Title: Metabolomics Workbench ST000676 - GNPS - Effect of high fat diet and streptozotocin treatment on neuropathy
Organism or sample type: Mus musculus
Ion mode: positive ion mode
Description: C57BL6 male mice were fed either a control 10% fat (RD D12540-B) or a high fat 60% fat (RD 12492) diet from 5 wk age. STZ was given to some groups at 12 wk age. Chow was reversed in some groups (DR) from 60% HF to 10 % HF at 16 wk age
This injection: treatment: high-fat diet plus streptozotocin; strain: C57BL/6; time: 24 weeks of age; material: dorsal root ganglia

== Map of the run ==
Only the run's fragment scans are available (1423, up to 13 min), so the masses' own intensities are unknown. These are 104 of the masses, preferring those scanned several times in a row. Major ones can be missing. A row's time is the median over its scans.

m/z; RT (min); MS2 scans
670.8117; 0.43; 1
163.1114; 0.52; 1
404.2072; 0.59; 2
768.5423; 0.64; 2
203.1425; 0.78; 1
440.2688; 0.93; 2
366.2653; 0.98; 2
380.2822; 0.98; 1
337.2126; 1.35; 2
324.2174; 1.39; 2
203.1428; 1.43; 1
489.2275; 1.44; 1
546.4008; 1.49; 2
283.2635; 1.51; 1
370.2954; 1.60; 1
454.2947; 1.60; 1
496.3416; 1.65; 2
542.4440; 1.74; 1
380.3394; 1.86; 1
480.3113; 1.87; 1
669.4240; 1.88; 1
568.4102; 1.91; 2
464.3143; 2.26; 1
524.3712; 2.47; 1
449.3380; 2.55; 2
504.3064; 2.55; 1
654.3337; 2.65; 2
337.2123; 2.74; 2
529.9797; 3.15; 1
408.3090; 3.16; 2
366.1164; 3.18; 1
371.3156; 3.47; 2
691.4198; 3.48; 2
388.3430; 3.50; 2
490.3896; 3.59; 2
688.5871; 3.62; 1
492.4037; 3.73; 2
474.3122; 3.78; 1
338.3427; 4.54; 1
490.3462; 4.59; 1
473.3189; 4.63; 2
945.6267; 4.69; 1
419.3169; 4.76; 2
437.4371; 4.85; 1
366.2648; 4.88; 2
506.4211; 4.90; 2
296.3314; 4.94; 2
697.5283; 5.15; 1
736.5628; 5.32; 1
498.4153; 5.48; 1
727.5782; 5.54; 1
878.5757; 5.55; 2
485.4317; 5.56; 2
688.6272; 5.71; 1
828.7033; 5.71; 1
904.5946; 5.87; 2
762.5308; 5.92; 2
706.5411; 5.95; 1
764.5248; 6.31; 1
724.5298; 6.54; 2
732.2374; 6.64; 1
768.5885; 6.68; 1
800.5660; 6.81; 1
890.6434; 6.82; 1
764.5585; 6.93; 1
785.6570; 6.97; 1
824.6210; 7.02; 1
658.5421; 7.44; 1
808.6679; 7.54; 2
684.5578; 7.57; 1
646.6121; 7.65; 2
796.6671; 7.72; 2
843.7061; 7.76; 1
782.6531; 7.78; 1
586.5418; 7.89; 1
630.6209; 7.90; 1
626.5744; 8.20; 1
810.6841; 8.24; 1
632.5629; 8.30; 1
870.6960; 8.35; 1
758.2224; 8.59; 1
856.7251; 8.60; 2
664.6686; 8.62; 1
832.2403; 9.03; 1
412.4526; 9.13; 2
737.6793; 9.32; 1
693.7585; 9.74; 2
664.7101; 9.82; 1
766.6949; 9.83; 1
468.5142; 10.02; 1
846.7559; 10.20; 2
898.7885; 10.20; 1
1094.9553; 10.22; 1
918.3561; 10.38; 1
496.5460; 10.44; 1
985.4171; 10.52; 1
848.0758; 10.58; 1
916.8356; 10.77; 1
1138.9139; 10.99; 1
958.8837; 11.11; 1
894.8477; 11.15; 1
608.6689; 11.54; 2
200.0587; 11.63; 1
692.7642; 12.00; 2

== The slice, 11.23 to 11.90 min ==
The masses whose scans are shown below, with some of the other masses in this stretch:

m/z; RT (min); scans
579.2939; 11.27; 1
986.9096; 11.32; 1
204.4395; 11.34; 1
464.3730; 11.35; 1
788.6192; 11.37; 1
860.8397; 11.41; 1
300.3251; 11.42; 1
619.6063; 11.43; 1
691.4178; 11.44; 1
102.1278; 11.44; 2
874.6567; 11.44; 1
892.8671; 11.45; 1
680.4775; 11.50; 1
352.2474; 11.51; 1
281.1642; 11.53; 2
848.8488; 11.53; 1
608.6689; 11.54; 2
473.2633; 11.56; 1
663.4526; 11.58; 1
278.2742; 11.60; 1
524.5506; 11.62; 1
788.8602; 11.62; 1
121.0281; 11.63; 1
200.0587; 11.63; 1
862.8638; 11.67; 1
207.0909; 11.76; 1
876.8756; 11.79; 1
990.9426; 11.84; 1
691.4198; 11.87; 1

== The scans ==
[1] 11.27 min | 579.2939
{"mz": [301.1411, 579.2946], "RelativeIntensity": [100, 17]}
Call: Composition C32H44NaO8+; not identified further. This scan alone may not settle the call. (p = 0.97)

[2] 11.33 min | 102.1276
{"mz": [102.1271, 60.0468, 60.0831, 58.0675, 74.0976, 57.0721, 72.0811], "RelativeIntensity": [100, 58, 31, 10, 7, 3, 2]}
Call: Ion formula probably C6H16N+.

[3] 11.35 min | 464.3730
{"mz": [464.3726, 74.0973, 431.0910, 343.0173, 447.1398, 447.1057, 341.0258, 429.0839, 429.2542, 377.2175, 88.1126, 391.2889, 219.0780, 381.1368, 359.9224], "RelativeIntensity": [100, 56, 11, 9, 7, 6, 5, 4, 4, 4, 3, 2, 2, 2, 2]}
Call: Ion formula probably C28H50NO4+. This scan alone may not settle the call. (p = 0.73).
Peak formulas, by exact mass: 464.3726 precursor; 88.1126 C5H14N+; 74.0973 C4H12N+

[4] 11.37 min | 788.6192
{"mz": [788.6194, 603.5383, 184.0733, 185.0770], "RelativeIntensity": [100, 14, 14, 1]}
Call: Ion formula probably C44H87NO8P+. This scan alone may not settle the call. (p = 0.70).
Peak formulas, by exact mass: 788.6194 precursor; 184.0733 C5H15NO4P+

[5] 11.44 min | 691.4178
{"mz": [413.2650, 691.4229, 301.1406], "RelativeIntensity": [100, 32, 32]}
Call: Composition C40H60NaO8+; not identified further. This scan alone may not settle the call. (p = 0.91).
Peak formulas, by exact mass: 691.4229 precursor; 301.1406 C16H22NaO4+

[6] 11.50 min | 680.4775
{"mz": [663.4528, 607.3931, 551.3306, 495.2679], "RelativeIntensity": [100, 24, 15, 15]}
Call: Likely Tris(2,4-di-tert-butylphenyl)phosphate, CC(C)(C)c1ccc(OP(=O)(Oc2ccc(C(C)(C)C)cc2C(C)(C)C)Oc2ccc(C(C)(C)C)cc2C(C)(C)C)c(C(C)(C)C)c1 or a close isomer (C42H63O4P, [M+NH4]+). (p = 0.78). Class: Organic phosphoric acids and derivatives.
Ranked candidates for C42H63O4P [M+NH4]+: Tris(2,4-di-tert-butylphenyl)phosphate, CC(C)(C)c1ccc(OP(=O)(Oc2ccc(C(C)(C)C)cc2C(C)(C)C)Oc2ccc(C(C)(C)C)cc2C(C)(C)C)c(C(C)(C)C)c1, p=36%; tris(3,5-ditert-butylphenyl) phosphate, CC(C)(C)c1cc(OP(=O)(Oc2cc(C(C)(C)C)cc(C(C)(C)C)c2)Oc2cc(C(C)(C)C)cc(C(C)(C)C)c2)cc(C(C)(C)C)c1, p=4%; none of these, p=60%
Peak formulas, by exact mass: 663.4528 C42H64O4P+; 607.3931 C38H56O4P+; 551.3306 C34H48O4P+; 495.2679 C30H40O4P+

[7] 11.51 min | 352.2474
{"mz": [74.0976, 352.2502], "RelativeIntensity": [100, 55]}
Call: Composition C20H34NO4+; not identified further. This scan alone may not settle the call.

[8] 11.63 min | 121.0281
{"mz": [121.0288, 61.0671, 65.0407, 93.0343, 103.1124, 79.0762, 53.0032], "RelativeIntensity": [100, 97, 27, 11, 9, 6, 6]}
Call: C7H5O2+; most likely C7H4O2 as [M+H]+. No structure assigned.

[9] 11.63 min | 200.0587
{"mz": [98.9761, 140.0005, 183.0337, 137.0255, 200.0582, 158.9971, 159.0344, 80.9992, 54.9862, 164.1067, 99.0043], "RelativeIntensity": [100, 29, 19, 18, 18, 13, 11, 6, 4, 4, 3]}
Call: Likely calcium adduct ion: CaC7H14NO3+. (p = 0.58)

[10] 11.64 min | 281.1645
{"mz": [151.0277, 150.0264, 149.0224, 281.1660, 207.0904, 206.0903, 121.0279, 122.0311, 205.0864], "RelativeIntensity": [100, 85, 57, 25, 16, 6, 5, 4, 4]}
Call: Ion formula probably C16H23O4+. What was isolated is the M+2 isotope of that ion.

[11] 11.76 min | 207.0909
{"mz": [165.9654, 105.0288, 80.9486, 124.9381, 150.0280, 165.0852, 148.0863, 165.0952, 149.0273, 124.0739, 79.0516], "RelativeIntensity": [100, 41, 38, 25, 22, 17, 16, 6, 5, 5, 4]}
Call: Reads as inorganic or metal-containing ion. This scan alone may not settle the call. (p = 0.71)

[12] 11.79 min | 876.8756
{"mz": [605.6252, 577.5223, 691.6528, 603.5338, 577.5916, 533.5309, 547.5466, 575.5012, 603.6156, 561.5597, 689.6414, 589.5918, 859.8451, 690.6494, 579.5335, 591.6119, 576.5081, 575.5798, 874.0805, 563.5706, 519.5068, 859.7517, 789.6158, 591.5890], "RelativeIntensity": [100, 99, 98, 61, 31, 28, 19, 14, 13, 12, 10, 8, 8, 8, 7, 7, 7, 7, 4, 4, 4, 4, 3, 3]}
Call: Ion formula probably C57H114NO4+. This ion alone may not settle the call.

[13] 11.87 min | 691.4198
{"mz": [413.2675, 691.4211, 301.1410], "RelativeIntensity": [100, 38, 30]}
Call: Ion formula probably C40H60NaO8+. This scan alone may not settle the call. (p = 0.88)

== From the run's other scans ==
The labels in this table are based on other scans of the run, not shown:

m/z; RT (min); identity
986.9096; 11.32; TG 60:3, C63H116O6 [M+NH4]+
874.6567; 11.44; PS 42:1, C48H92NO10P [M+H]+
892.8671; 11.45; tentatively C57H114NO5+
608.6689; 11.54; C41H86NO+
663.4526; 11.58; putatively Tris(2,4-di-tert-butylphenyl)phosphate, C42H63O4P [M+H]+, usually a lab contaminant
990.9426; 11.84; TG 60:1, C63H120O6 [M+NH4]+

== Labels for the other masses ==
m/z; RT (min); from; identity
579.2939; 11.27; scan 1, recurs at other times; probably C32H44NaO8+ (perhaps background, or a peak's tail)
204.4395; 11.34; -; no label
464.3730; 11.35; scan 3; tentatively C28H50NO4+
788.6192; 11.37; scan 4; tentatively C44H87NO8P+
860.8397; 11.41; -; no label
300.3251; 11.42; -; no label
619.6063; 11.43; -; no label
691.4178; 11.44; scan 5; probably C40H60NaO8+
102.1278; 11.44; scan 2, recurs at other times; tentatively C6H16N+ (perhaps background, or a peak's tail)
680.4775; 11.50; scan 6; likely Tris(2,4-di-tert-butylphenyl)phosphate or an isomer, C42H63O4P [M+NH4]+, usually a lab contaminant
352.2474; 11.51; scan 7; probably C20H34NO4+
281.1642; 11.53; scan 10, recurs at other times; perhaps an isotope peak of C16H23O4+ (perhaps background, or a peak's tail)
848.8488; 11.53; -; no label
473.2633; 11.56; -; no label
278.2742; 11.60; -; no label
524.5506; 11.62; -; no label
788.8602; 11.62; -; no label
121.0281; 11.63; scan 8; probably C7H4O2 [M+H]+
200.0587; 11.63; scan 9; probably a calcium adduct ion
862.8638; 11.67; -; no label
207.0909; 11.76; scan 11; probably an inorganic or metal-containing ion
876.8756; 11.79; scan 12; tentatively C57H114NO4+
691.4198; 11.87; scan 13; tentatively C40H60NaO8+